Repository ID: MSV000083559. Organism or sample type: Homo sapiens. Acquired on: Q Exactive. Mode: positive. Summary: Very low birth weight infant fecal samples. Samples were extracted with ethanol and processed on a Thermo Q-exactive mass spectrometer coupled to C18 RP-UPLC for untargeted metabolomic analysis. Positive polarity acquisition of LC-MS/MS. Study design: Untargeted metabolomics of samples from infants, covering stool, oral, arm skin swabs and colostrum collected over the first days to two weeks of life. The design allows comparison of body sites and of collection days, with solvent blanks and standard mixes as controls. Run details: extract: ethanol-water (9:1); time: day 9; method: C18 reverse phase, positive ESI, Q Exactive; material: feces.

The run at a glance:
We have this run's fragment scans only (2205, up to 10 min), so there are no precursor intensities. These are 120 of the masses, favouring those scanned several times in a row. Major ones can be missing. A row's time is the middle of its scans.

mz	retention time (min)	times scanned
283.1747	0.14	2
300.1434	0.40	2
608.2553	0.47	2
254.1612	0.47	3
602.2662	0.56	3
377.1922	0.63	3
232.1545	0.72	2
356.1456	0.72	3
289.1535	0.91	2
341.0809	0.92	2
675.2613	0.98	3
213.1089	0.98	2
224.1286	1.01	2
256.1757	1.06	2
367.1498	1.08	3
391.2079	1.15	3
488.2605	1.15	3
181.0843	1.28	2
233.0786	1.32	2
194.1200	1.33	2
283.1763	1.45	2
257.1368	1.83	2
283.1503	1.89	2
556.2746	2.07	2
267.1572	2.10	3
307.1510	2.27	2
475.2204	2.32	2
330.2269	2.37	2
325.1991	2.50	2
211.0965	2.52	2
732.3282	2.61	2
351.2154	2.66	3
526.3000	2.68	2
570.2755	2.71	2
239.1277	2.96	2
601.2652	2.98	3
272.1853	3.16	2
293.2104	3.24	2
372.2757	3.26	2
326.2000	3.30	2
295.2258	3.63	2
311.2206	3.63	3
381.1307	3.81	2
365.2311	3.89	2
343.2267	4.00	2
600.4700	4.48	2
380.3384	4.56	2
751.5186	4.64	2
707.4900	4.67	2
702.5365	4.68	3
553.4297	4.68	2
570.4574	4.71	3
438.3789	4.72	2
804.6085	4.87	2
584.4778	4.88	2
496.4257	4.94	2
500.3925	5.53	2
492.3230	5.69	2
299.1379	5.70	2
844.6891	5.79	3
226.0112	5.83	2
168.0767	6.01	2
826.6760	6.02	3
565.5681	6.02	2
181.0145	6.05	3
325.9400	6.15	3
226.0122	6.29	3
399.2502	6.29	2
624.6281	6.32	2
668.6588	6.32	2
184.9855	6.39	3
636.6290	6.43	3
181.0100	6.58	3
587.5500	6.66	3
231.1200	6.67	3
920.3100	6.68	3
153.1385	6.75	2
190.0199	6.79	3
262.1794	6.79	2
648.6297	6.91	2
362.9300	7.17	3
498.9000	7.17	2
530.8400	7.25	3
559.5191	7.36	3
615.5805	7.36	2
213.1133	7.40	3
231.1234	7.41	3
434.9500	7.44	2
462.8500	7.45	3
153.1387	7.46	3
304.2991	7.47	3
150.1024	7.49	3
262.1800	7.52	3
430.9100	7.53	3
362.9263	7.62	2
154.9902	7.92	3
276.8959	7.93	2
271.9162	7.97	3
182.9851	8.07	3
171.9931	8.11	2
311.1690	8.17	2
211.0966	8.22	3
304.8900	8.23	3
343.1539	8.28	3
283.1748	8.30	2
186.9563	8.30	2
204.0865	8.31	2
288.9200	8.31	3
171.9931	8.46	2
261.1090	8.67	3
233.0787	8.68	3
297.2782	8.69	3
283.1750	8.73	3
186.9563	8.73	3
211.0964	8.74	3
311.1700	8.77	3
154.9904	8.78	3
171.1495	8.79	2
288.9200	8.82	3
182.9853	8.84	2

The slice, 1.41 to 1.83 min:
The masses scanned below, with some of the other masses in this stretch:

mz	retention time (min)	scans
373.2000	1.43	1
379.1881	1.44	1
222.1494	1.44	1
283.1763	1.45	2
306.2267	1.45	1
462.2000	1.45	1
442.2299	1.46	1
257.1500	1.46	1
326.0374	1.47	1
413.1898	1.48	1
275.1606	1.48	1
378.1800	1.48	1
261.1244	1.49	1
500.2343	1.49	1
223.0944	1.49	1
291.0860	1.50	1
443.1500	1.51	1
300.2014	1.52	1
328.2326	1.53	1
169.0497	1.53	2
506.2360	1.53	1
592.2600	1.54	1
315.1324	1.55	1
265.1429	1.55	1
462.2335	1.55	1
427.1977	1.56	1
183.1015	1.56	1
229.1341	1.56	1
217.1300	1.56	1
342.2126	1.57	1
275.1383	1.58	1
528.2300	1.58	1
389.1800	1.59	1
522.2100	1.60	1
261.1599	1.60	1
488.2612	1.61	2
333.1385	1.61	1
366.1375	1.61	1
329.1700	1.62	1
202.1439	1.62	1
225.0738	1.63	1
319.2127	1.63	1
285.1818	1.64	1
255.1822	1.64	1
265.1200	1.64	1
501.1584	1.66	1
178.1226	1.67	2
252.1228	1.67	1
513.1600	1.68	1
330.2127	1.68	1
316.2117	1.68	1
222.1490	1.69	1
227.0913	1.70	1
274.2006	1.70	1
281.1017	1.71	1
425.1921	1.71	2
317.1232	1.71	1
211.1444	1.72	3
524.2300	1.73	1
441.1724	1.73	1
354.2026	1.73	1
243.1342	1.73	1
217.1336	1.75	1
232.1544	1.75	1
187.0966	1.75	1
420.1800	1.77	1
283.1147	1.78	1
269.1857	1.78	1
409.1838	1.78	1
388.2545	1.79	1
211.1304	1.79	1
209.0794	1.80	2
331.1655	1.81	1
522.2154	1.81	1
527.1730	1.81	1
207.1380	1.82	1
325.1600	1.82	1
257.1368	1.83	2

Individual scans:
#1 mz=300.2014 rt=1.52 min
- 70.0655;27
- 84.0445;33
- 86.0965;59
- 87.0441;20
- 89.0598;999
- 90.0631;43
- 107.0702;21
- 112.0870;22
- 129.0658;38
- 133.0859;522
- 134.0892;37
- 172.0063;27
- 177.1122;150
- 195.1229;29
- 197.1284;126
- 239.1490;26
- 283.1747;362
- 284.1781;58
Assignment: C12H26O7, seen as [M+NH4]+; assigned to Hexaethylene glycol, OCCOCCOCCOCCOCCOCCO.
Assigned peaks: m/z 283.1747 C12H27O7+ (loss of NH3); m/z 133.0859 C6H13O3+ (*CCOCCOCCO); m/z 89.0598 C4H9O2+ (*CCOCCO)
Possible structures for C12H26O7 [M+NH4]+ (probability): Hexaethylene glycol, OCCOCCOCCOCCOCCOCCO: 92%; something else: 8%

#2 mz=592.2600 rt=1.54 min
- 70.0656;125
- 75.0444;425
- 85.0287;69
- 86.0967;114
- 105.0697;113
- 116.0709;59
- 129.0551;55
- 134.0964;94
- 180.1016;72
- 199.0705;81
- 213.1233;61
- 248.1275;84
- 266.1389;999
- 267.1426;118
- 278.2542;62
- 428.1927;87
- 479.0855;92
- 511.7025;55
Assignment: C26H42NO14+; most likely C26H41NO14 as [M+H]+. No structure assigned. Likely class: Organooxygen compounds.
Assigned peaks: m/z 428.1927 C20H30NO9+; m/z 266.1389 C14H20NO4+; m/z 248.1275 C14H18NO3+; m/z 180.1016 C10H14NO2+; m/z 134.0964 C9H12N+; m/z 129.0551 C6H9O3+; m/z 116.0709 C5H10NO2+; m/z 105.0697 C8H9+; m/z 86.0967 C5H12N+; m/z 85.0287 C4H5O2+; m/z 75.0444 C3H7O2+; m/z 70.0656 C4H8N+

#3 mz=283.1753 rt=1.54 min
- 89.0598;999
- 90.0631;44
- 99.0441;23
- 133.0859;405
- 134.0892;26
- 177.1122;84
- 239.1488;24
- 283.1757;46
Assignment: Appears at about the same time as scan 1, and the two masses fit one molecule, C12H26O7, as [M+NH4]+ there and [M+H]+ here. Hexaethylene glycol, C12H26O7, [M+H]+, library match (level 2). SMILES OCCOCCOCCOCCOCCOCCO.
Assigned peaks: m/z 283.1757 precursor; m/z 239.1488 C10H23O6+ (loss of C2H4O); m/z 177.1122 C8H17O4+ (*CCOCCOCCOCCO); m/z 133.0859 C6H13O3+ (*CCOCCOCCO); m/z 89.0598 C4H9O2+ (*CCOCCO)

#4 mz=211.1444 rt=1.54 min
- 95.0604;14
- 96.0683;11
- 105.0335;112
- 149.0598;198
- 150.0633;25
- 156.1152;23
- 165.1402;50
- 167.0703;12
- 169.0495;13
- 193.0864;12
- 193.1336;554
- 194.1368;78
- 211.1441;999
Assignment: Ion formula C11H19N2O2+; adduct and structure open. Possibly formed in the source.
Assigned peaks: m/z 211.1441 precursor; m/z 193.1336 C11H17N2O+ (loss of H2O); m/z 105.0335 C7H5O+

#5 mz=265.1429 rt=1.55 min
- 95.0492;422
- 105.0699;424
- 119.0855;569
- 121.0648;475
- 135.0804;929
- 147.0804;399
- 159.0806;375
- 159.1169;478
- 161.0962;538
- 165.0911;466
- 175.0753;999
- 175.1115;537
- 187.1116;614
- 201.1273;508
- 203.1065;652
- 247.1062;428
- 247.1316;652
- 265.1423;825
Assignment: Ion formula C15H21O4+; adduct and structure open.
Assigned peaks: m/z 265.1423 precursor; m/z 247.1316 C15H19O3+ (loss of H2O); m/z 203.1065 C13H15O2+ (loss of C2H6O2); m/z 201.1273 C14H17O+ (loss of CH2O2 + H2O); m/z 187.1116 C13H15O+ (loss of C2H6O3); m/z 175.1115 C12H15O+ (loss of C3H6O3); m/z 175.0753 C11H11O2+ (loss of C4H10O2); m/z 165.0911 C10H13O2+; m/z 161.0962 C11H13O+; m/z 159.1169 C12H15+; m/z 159.0806 C11H11O+; m/z 147.0804 C10H11O+; m/z 135.0804 C9H11O+; m/z 121.0648 C8H9O+; m/z 119.0855 C9H11+; m/z 105.0699 C8H9+; m/z 95.0492 C6H7O+

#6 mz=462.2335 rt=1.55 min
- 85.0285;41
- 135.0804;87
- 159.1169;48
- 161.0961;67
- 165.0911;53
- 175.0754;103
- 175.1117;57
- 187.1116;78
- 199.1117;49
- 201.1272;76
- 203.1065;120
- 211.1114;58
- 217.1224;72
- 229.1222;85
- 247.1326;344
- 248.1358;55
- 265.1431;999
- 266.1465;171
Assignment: C21H36NO10+; most likely C21H32O10 as [M+NH4]+. No structure assigned.
Assigned peaks: m/z 265.1431 C15H21O4+; m/z 247.1326 C15H19O3+; m/z 229.1222 C15H17O2+; m/z 217.1224 C14H17O2+; m/z 211.1114 C15H15O+; m/z 203.1065 C13H15O2+; m/z 201.1272 C14H17O+; m/z 199.1117 C14H15O+; m/z 187.1116 C13H15O+; m/z 175.1117 C12H15O+; m/z 175.0754 C11H11O2+; m/z 165.0911 C10H13O2+; m/z 161.0961 C11H13O+; m/z 159.1169 C12H15+; m/z 135.0804 C9H11O+; m/z 85.0285 C4H5O2+
Possible structures for C21H32O10 [M+NH4]+ (probability): dihydrophaseic acid 4-O-glucoside, CC(C=CC1(O)C2(C)COC1(C)CC(OC1OC(CO)C(O)C(O)C1O)C2)=CC(=O)O: 28%; CC1C2(OC3OC(CO)C(O)C(O)C3O)CC34CC(=O)OC3(CC(O)C4C)C1(C)CO2: 5%; something else: 67%

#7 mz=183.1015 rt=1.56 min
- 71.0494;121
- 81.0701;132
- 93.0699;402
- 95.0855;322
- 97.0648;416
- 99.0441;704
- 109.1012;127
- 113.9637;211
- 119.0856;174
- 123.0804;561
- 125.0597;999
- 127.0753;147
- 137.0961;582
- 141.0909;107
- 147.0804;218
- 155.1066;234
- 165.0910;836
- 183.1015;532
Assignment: Ion formula C10H15O3+; adduct and structure open.
Assigned peaks: m/z 183.1015 precursor; m/z 165.0910 C10H13O2+ (loss of H2O); m/z 155.1066 C9H15O2+ (loss of CO); m/z 147.0804 C10H11O+ (loss of 2 H2O); m/z 141.0909 C8H13O2+ (loss of C2H2O); m/z 137.0961 C9H13O+ (loss of CH2O2); m/z 127.0753 C7H11O2+ (loss of C3H4O); m/z 125.0597 C7H9O2+ (loss of C3H6O); m/z 123.0804 C8H11O+ (loss of C2H4O2); m/z 119.0856 C9H11+ (loss of CH2O2 + H2O); m/z 109.1012 C8H13+ (loss of C2H2O3); m/z 99.0441 C5H7O2+ (loss of C5H8O); m/z 97.0648 C6H9O+ (loss of C4H6O2); m/z 95.0855 C7H11+ (loss of C3H4O3); m/z 93.0699 C7H9+ (loss of C3H6O3); m/z 81.0701 C6H9+; m/z 71.0494 C4H7O+

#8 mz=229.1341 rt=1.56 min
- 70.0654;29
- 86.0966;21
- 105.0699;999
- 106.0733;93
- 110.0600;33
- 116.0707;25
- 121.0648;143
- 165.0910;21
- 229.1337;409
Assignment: Best ion formula, uncertain: C14H17N2O+. The call may need more than this one scan.
Assigned peaks: m/z 229.1337 precursor; m/z 121.0648 C8H9O+; m/z 105.0699 C8H9+

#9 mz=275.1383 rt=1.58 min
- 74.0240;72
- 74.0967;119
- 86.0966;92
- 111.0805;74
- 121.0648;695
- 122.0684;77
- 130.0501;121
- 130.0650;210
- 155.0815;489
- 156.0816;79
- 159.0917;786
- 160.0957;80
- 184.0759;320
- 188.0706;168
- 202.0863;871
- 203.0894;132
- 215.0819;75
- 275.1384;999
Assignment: Formula C15H18N2O3, ion [M+H]+. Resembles C4:0 N-Acyl Tryptophan (C(c1c[nH]c2ccccc12)C(NC(=O)CCC)C(=O)O) but not peak for peak; possibly an isomer.
Assigned peaks: m/z 275.1384 precursor; m/z 202.0863 C12H12NO2+ (loss of C3H7NO); m/z 188.0706 C11H10NO2+ (loss of C4H9NO); m/z 184.0759 C12H10NO+ (loss of C3H9NO2); m/z 159.0917 C10H11N2+; m/z 156.0816 C11H10N+; m/z 155.0815 C7H11N2O2+; m/z 130.0650 C9H8N+; m/z 121.0648 C8H9O+; m/z 86.0966 C5H12N+; m/z 74.0240 C2H4NO2+

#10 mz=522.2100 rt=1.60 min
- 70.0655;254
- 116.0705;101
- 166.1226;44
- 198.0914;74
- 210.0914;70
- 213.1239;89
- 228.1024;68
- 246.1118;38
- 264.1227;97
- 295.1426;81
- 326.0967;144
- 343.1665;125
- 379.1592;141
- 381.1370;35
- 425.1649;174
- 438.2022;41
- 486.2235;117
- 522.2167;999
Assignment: Tentative formulas, best first: C27H33NNaO8+ 0.14. Small ions: 116.0705 C5H10NO2+, 70.0655 C4H8N+.

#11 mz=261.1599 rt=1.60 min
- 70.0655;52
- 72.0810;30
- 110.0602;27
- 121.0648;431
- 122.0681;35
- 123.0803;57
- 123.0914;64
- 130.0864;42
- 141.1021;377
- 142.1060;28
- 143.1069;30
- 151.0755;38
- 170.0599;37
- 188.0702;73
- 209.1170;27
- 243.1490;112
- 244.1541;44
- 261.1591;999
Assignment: Ion formula C15H21N2O2+; adduct and structure open.
Assigned peaks: m/z 261.1591 precursor; m/z 243.1490 C15H19N2O+ (loss of H2O); m/z 188.0702 C11H10NO2+ (loss of C4H11N); m/z 151.0755 C9H11O2+; m/z 141.1021 C7H13N2O+; m/z 130.0864 C6H12NO2+; m/z 123.0914 C7H11N2+; m/z 123.0803 C8H11O+; m/z 121.0648 C8H9O+; m/z 110.0602 C6H8NO+; m/z 72.0810 C4H10N+; m/z 70.0655 C4H8N+

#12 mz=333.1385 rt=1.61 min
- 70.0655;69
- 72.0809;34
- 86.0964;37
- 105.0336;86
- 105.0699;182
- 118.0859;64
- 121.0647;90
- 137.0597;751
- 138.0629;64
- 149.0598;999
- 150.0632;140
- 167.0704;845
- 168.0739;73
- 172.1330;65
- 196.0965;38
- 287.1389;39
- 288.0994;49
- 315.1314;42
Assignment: The ion at 167.0704 would be the monomer if this is a proton-bound dimer. Small ions: 118.0859 C5H12NO2+, 105.0699 C8H9+, 70.0655 C4H8N+.

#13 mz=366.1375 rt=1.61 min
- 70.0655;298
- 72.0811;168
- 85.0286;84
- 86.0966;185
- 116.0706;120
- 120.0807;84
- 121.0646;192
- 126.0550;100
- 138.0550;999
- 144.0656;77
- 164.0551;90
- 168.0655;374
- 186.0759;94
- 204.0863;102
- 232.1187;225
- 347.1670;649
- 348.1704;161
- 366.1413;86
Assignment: Best ion formula, uncertain: C14H24NO10+. The call may need more than this one scan.
Assigned peaks: m/z 366.1413 precursor; m/z 232.1187 C10H18NO5+; m/z 204.0863 C8H14NO5+; m/z 186.0759 C8H12NO4+; m/z 168.0655 C8H10NO3+; m/z 164.0551 C5H10NO5+; m/z 144.0656 C6H10NO3+; m/z 138.0550 C7H8NO2+; m/z 126.0550 C6H8NO2+; m/z 121.0646 C8H9O+; m/z 120.0807 C8H10N+; m/z 116.0706 C5H10NO2+; m/z 86.0966 C5H12N+; m/z 85.0286 C4H5O2+; m/z 72.0811 C4H10N+; m/z 70.0655 C4H8N+
Possible structures for C14H25NO11 [M+H-H2O]+ (probability): Glycan Lacto-N-biose, CC(=O)NC1C(O)OC(CO)C(O)C1OC1OC(CO)C(O)C(O)C1O: 11%; Gal.beta.1-4GlcNAc, CC(=O)NC1C(O)OC(CO)C(OC2OC(CO)C(O)C(O)C2O)C1O: 4%; something else: 85%

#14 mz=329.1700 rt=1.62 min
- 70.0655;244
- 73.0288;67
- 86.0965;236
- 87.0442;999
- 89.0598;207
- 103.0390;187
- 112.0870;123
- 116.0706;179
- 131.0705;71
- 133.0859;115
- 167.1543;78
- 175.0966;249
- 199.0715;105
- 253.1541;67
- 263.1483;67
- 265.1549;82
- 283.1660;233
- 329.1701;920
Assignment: Best ion formula, uncertain: C15H25N2O6+.
Assigned peaks: m/z 329.1701 precursor; m/z 283.1660 C14H23N2O4+ (loss of CH2O2); m/z 265.1549 C14H21N2O3+ (loss of CH2O2 + H2O); m/z 263.1483 C12H23O6+ (loss of C3H2N2); m/z 253.1541 C13H21N2O3+ (loss of C2H4O3); m/z 199.0715 C8H11N2O4+; m/z 175.0966 C8H15O4+; m/z 167.1543 C10H19N2+; m/z 133.0859 C6H13O3+; m/z 131.0705 C6H11O3+; m/z 116.0706 C5H10NO2+; m/z 103.0390 C4H7O3+; m/z 89.0598 C4H9O2+; m/z 87.0442 C4H7O2+; m/z 86.0965 C5H12N+; m/z 73.0288 C3H5O2+; m/z 70.0655 C4H8N+

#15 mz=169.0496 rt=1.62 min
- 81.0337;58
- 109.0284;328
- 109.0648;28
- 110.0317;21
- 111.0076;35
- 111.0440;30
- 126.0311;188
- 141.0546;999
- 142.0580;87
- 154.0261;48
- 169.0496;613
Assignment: C8H9O4+; most likely C8H8O4 as [M+H]+. No structure assigned.
Assigned peaks: m/z 169.0496 precursor; m/z 141.0546 C7H9O3+ (loss of CO); m/z 126.0311 C6H6O3+•; m/z 109.0284 C6H5O2+ (loss of C2H4O2); m/z 81.0337 C5H5O+ (loss of C3H4O3)

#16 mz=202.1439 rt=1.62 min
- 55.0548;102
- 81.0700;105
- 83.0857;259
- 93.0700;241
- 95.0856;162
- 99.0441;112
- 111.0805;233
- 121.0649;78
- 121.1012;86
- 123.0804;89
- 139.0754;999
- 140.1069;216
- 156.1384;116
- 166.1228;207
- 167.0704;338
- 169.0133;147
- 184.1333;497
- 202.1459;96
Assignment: Ion formula C10H20NO3+; adduct and structure open.
Assigned peaks: m/z 202.1459 precursor; m/z 184.1333 C10H18NO2+ (loss of H2O); m/z 166.1228 C10H16NO+ (loss of 2 H2O); m/z 156.1384 C9H18NO+ (loss of CH2O2); m/z 139.0754 C8H11O2+; m/z 123.0804 C8H11O+; m/z 121.1012 C9H13+; m/z 121.0649 C8H9O+; m/z 111.0805 C7H11O+ (loss of C3H9NO2); m/z 99.0441 C5H7O2+; m/z 95.0856 C7H11+; m/z 93.0700 C7H9+; m/z 83.0857 C6H11+; m/z 81.0700 C6H9+; m/z 55.0548 C4H7+

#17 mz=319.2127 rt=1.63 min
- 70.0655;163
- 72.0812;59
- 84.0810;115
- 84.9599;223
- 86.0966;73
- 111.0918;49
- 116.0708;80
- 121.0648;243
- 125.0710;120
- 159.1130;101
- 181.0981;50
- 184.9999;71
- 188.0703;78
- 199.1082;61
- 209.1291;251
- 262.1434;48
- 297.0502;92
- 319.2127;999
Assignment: Small ions: 116.0708 C5H10NO2+, 111.0918 C6H11N2+, 86.0966 C5H12N+, 84.0810 C5H10N+, 72.0812 C4H10N+, 70.0655 C4H8N+.

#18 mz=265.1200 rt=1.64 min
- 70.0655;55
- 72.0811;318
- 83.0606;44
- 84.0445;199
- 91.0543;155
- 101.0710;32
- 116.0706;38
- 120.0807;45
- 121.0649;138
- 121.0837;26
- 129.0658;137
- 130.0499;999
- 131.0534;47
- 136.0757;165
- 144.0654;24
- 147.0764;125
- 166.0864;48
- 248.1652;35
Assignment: Level 3: C13H16N2O4 | [M+H]+ | Phenylacetylglutamine or isomer | NC(=O)CCC(NC(=O)Cc1ccccc1)C(=O)O.
Assigned peaks: m/z 147.0764 C5H11N2O3+; m/z 136.0757 C8H10NO+; m/z 130.0499 C5H8NO3+; m/z 129.0658 C5H9N2O2+; m/z 101.0710 C4H9N2O+; m/z 91.0543 C7H7+; m/z 84.0445 C4H6NO+; m/z 83.0606 C4H7N2+

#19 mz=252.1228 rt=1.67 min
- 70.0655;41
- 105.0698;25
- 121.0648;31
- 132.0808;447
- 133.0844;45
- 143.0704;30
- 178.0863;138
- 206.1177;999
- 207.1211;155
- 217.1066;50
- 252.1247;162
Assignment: C13H18NO4+; most likely C13H17NO4 as [M+H]+. No structure assigned. Likely class: Carboxylic acids and derivatives.
Assigned peaks: m/z 252.1247 precursor; m/z 206.1177 C12H16NO2+ (loss of CH2O2); m/z 178.0863 C10H12NO2+ (loss of C3H6O2); m/z 132.0808 C9H10N+; m/z 70.0655 C4H8N+
Possible structures for C13H17NO4 [M+H]+ (probability): 2-[(2-ethoxy-2-oxoethyl)amino]-3-phenylpropanoic acid, CCOC(=O)CNC(Cc1ccccc1)C(=O)O: 19%; 2-[(2-ethoxyacetyl)amino]-3-phenylpropanoic acid, CCOCC(=O)NC(Cc1ccccc1)C(=O)O: 13%; something else: 68%

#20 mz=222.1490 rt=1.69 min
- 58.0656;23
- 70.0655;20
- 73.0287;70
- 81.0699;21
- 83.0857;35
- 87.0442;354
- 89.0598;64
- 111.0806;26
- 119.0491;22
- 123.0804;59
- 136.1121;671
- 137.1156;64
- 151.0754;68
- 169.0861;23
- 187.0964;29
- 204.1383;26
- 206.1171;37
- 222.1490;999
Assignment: Ion formula C13H20NO2+; adduct and structure open.
Assigned peaks: m/z 222.1490 precursor; m/z 206.1171 C12H16NO2+ (loss of CH4); m/z 151.0754 C9H11O2+ (loss of C4H9N); m/z 136.1121 C9H14N+ (loss of C4H6O2); m/z 123.0804 C8H11O+ (loss of C5H9NO); m/z 87.0442 C4H7O2+; m/z 83.0857 C6H11+; m/z 73.0287 C3H5O2+

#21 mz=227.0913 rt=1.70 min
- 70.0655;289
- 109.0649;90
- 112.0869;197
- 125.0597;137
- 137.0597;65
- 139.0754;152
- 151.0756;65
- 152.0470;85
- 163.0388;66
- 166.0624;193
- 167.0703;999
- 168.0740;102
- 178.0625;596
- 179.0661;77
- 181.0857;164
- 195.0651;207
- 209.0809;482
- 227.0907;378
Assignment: Level 4: C11H15O5+.
Assigned peaks: m/z 227.0907 precursor; m/z 209.0809 C11H13O4+ (loss of H2O); m/z 195.0651 C10H11O4+ (loss of CH4O); m/z 181.0857 C10H13O3+ (loss of CH2O2); m/z 178.0625 C10H10O3+•; m/z 167.0703 C9H11O3+ (loss of C2H4O2); m/z 166.0624 C9H10O3+•; m/z 163.0388 C9H7O3+; m/z 151.0756 C9H11O2+ (loss of C2H4O3); m/z 139.0754 C8H11O2+ (loss of C3H4O3); m/z 137.0597 C8H9O2+ (loss of C3H6O3); m/z 125.0597 C7H9O2+; m/z 109.0649 C7H9O+

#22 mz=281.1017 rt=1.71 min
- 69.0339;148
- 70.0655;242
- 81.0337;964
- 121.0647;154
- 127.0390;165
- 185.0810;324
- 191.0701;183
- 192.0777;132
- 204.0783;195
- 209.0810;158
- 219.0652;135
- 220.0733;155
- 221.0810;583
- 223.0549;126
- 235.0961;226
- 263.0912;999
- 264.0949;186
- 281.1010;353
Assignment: Formula only (level 4): ion C14H17O6+; adduct uncertain.
Assigned peaks: m/z 281.1010 precursor; m/z 263.0912 C14H15O5+ (loss of H2O); m/z 235.0961 C13H15O4+ (loss of CH2O2); m/z 221.0810 C12H13O4+ (loss of C2H4O2); m/z 220.0733 C12H12O4+•; m/z 219.0652 C12H11O4+ (loss of C2H6O2); m/z 209.0810 C11H13O4+ (loss of C3H4O2); m/z 204.0783 C12H12O3+•; m/z 192.0777 C11H12O3+•; m/z 191.0701 C11H11O3+ (loss of C3H6O3); m/z 185.0810 C9H13O4+ (loss of C5H4O2); m/z 127.0390 C6H7O3+; m/z 121.0647 C8H9O+; m/z 81.0337 C5H5O+; m/z 69.0339 C4H5O+

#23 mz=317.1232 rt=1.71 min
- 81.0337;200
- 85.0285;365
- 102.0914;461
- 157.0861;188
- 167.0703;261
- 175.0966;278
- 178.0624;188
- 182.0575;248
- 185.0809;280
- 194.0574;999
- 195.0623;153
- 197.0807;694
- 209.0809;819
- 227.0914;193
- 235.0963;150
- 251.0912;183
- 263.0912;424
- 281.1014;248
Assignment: C14H21O8+; most likely C14H20O8 as [M+H]+. No structure assigned.
Assigned peaks: m/z 281.1014 C14H17O6+ (loss of 2 H2O); m/z 263.0912 C14H15O5+ (loss of 3 H2O); m/z 251.0912 C13H15O5+; m/z 235.0963 C13H15O4+; m/z 227.0914 C11H15O5+ (loss of C3H6O3); m/z 209.0809 C11H13O4+; m/z 197.0807 C10H13O4+; m/z 194.0574 C10H10O4+•; m/z 185.0809 C9H13O4+; m/z 182.0575 C9H10O4+•; m/z 178.0624 C10H10O3+•; m/z 175.0966 C8H15O4+; m/z 167.0703 C9H11O3+; m/z 157.0861 C8H13O3+; m/z 85.0285 C4H5O2+; m/z 81.0337 C5H5O+

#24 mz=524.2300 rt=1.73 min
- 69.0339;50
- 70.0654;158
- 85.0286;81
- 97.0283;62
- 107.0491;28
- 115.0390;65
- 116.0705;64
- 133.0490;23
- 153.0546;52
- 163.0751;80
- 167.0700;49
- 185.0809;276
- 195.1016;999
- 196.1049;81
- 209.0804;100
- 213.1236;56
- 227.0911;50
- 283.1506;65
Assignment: C22H38NO13+; most likely C22H34O13 as [M+NH4]+. No structure assigned.
Assigned peaks: m/z 227.0911 C11H15O5+; m/z 209.0804 C11H13O4+; m/z 195.1016 C11H15O3+; m/z 185.0809 C9H13O4+; m/z 167.0700 C9H11O3+; m/z 163.0751 C10H11O2+; m/z 153.0546 C8H9O3+; m/z 115.0390 C5H7O3+; m/z 97.0283 C5H5O2+; m/z 85.0286 C4H5O2+; m/z 69.0339 C4H5O+

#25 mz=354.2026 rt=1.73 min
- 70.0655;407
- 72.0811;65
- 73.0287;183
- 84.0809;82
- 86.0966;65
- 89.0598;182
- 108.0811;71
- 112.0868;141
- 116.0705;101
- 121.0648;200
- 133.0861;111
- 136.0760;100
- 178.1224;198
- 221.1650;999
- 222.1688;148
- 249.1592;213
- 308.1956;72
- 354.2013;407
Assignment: Best ion formula, uncertain: C17H28N3O5+. A better scan would help confirm this.
Assigned peaks: m/z 354.2013 precursor; m/z 308.1956 C16H26N3O3+ (loss of CH2O2); m/z 249.1592 C14H21N2O2+; m/z 221.1650 C13H21N2O+; m/z 178.1224 C11H16NO+; m/z 136.0760 C8H10NO+; m/z 121.0648 C8H9O+; m/z 116.0705 C5H10NO2+; m/z 112.0868 C5H10N3+; m/z 108.0811 C7H10N+; m/z 86.0966 C5H12N+; m/z 84.0809 C5H10N+; m/z 73.0287 C3H5O2+; m/z 72.0811 C4H10N+; m/z 70.0655 C4H8N+

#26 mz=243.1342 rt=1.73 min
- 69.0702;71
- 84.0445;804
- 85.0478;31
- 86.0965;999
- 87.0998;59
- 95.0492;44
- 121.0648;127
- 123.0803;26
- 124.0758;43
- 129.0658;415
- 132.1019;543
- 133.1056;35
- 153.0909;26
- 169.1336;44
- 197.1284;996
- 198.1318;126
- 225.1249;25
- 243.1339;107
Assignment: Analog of Pyroglutamylvaline (CC(C)C(NC(=O)C1CCC(=O)N1)C(=O)O); mass difference +14.0157, +CH2. Ion C11H19N2O4+, neutral C11H18N2O4. Suggests one more CH2 (methylated form or homolog). The formula is firmer than the structure.
Assigned peaks: m/z 243.1339 precursor; m/z 225.1249 C11H17N2O3+ (loss of H2O); m/z 197.1284 C10H17N2O2+ (loss of CH2O2); m/z 169.1336 C9H17N2O+ (loss of C2H2O3); m/z 132.1019 C6H14NO2+; m/z 129.0658 C5H9N2O2+; m/z 86.0965 C5H12N+; m/z 84.0445 C4H6NO+; m/z 69.0702 C5H9+

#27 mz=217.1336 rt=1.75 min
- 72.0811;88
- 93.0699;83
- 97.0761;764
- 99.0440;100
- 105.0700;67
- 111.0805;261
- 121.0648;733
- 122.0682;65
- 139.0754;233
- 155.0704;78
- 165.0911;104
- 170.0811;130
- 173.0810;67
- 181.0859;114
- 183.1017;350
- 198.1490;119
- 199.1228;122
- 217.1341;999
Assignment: C13H17N2O+; most likely C13H16N2O as [M+H]+. No structure assigned.
Assigned peaks: m/z 217.1341 precursor; m/z 199.1228 C13H15N2+ (loss of H2O); m/z 121.0648 C8H9O+ (loss of C5H8N2); m/z 111.0805 C7H11O+; m/z 105.0700 C8H9+; m/z 97.0761 C5H9N2+; m/z 93.0699 C7H9+; m/z 72.0811 C4H10N+

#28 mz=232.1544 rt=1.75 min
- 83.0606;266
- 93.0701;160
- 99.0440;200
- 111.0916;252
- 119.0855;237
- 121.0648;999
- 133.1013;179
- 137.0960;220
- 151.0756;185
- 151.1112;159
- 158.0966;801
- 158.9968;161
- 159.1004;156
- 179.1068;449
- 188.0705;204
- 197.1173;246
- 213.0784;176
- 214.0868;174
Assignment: C11H22NO4+; most likely C11H18O4 as [M+NH4]+. No structure assigned.
Assigned peaks: m/z 197.1173 C11H17O3+ (loss of H2O + NH3); m/z 179.1068 C11H15O2+ (loss of 2 H2O + NH3); m/z 151.1112 C10H15O+; m/z 151.0756 C9H11O2+; m/z 137.0960 C9H13O+; m/z 133.1013 C10H13+; m/z 121.0648 C8H9O+; m/z 119.0855 C9H11+; m/z 99.0440 C5H7O2+; m/z 93.0701 C7H9+

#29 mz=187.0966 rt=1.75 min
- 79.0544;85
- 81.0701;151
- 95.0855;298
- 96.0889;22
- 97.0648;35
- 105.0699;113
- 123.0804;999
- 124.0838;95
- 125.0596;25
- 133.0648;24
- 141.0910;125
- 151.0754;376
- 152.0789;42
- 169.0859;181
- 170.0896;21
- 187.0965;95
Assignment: C9H15O4+; most likely C9H14O4 as [M+H]+. No structure assigned.
Assigned peaks: m/z 187.0965 precursor; m/z 169.0859 C9H13O3+ (loss of H2O); m/z 151.0754 C9H11O2+ (loss of 2 H2O); m/z 141.0910 C8H13O2+ (loss of CH2O2); m/z 123.0804 C8H11O+ (loss of CH2O2 + H2O); m/z 105.0699 C8H9+; m/z 95.0855 C7H11+ (loss of C2H4O4); m/z 81.0701 C6H9+; m/z 79.0544 C6H7+

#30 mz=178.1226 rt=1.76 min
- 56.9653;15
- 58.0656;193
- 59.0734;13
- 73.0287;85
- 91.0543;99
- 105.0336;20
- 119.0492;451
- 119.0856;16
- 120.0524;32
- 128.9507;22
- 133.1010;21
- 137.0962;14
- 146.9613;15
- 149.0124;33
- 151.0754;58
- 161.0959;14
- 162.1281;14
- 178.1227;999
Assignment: Ion formula C11H16NO+; adduct and structure open.
Assigned peaks: m/z 178.1227 precursor; m/z 133.1010 C10H13+ (loss of CH3NO); m/z 119.0492 C8H7O+ (loss of C3H9N); m/z 105.0336 C7H5O+ (loss of C4H11N); m/z 91.0543 C7H7+ (loss of C4H9NO); m/z 58.0656 C3H8N+
Possible structures for C11H16NO [M]+ (probability): (2-formylphenyl)methyl-trimethylazanium, C[N+](C)(C)Cc1ccccc1C=O: 16%; trimethyl(phenacyl)azanium, C[N+](C)(C)CC(=O)c1ccccc1: 9%; (3-formylphenyl)methyl-trimethylazanium, C[N+](C)(C)Cc1cccc(C=O)c1: 6%; something else: 69%

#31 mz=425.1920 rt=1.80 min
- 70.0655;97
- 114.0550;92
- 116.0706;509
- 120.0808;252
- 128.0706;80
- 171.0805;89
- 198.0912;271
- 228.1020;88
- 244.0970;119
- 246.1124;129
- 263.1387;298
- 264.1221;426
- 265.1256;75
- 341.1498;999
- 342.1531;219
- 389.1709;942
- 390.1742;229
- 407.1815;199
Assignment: C20H29N2O8+; most likely C20H28N2O8 as [M+H]+. No structure assigned.
Assigned peaks: m/z 407.1815 C20H27N2O7+ (loss of H2O); m/z 389.1709 C20H25N2O6+ (loss of 2 H2O); m/z 341.1498 C19H21N2O4+; m/z 264.1221 C14H18NO4+; m/z 263.1387 C14H19N2O3+; m/z 246.1124 C14H16NO3+; m/z 244.0970 C14H14NO3+; m/z 228.1020 C14H14NO2+; m/z 198.0912 C13H12NO+; m/z 171.0805 C12H11O+; m/z 128.0706 C6H10NO2+; m/z 120.0808 C8H10N+; m/z 116.0706 C5H10NO2+; m/z 114.0550 C5H8NO2+; m/z 70.0655 C4H8N+
Possible structures for C20H28N2O8 [M+H]+ (probability): O=C(CNC(Cc1ccccc1)C(=O)N1CCCC1C(=O)O)C(O)C(O)C(O)CO (in silico): 13%; O=C(O)C1CCCN1C(=O)C(Cc1ccccc1)NCC1(O)OC(CO)C(O)C1O (in silico): 4%; something else: 83%

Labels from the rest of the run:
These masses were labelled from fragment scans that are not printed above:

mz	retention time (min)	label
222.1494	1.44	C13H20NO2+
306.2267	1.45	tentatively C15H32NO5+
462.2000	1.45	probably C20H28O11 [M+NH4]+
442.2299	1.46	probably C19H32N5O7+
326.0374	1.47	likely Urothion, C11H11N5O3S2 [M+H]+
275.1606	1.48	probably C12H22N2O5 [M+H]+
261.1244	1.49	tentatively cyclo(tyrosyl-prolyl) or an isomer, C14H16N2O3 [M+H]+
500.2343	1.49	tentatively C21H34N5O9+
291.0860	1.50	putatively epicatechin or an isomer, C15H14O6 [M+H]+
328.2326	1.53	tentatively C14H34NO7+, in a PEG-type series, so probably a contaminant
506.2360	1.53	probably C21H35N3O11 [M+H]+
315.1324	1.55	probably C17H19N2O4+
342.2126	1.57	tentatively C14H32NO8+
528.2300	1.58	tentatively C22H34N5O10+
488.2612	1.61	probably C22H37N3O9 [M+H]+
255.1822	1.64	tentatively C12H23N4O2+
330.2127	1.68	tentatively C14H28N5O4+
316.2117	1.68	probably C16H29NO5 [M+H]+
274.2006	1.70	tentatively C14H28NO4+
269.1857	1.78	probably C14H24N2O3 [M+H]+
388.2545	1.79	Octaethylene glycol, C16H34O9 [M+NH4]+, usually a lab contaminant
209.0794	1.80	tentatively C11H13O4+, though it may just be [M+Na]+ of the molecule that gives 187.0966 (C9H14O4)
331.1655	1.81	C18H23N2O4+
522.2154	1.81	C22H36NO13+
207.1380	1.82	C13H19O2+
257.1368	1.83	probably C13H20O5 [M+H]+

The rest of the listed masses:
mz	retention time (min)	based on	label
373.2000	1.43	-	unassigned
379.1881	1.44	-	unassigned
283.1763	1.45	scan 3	putatively Hexaethylene glycol, C12H26O7 [M+H]+, usually a lab contaminant
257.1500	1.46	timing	probably [M+H-H2O]+ of the molecule that gives 275.1606 (C12H22N2O5)
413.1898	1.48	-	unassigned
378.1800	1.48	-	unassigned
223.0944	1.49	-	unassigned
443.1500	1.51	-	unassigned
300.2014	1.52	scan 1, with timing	probably [M+NH4]+ of the molecule that gives 283.1763 (putatively Hexaethylene glycol), usually a lab contaminant
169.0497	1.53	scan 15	probably C8H8O4 [M+H]+
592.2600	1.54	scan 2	probably C26H41NO14 [M+H]+
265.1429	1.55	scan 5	C15H21O4+
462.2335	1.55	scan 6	probably C21H32O10 [M+NH4]+
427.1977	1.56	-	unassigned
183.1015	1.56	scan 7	C10H15O3+
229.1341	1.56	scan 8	tentatively C14H17N2O+
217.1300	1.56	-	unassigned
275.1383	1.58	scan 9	tentatively C4:0 N-Acyl Tryptophan or an isomer, C15H18N2O3 [M+H]+
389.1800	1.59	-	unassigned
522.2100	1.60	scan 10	unassigned
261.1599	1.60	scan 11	C15H21N2O2+
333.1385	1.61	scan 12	unassigned
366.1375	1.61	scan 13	tentatively C14H24NO10+
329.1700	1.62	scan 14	tentatively C15H25N2O6+
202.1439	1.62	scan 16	C10H20NO3+
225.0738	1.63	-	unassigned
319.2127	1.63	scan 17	unassigned
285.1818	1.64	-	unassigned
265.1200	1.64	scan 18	tentatively Phenylacetylglutamine or an isomer, C13H16N2O4 [M+H]+
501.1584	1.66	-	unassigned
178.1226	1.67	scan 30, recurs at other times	C11H16NO+ (perhaps background, or a peak's tail)
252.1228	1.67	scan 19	probably C13H17NO4 [M+H]+
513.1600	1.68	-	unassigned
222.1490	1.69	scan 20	C13H20NO2+
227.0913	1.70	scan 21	C11H15O5+
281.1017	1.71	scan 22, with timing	probably [M+H-2H2O]+ of the molecule that gives 317.1232 (C14H20O8)
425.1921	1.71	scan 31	probably C20H28N2O8 [M+H]+
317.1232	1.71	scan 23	probably C14H20O8 [M+H]+
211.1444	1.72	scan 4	C11H19N2O2+
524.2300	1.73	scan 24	probably C22H34O13 [M+NH4]+
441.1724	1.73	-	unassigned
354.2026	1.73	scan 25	tentatively C17H28N3O5+
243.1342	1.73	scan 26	C11H19N2O4+
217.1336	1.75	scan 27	probably C13H16N2O [M+H]+
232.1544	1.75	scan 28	probably C11H18O4 [M+NH4]+
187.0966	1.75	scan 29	probably C9H14O4 [M+H]+
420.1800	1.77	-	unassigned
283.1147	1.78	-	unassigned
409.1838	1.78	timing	probably [M+K]+ of the molecule that gives 388.2545 (Octaethylene glycol), usually a lab contaminant
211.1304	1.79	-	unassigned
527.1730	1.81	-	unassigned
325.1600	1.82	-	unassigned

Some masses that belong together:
- At 1.45 min, 2 masses probably come from one molecule, putatively Hexaethylene glycol (C12H26O7), usually a lab contaminant: 283.1763 [M+H]+ and 300.2014 [M+NH4]+.
- At 1.48 min, 2 masses probably come from one molecule, C12H22N2O5: 275.1606 [M+H]+ and 257.1500 [M+H-H2O]+.
- At 1.71 min, 2 masses probably come from one molecule, C14H20O8: 317.1232 [M+H]+ and 281.1017 [M+H-2H2O]+.
- At 1.79 min, 2 masses probably come from one molecule, Octaethylene glycol (C16H34O9), usually a lab contaminant: 388.2545 [M+NH4]+ and 409.1838 [M+K]+.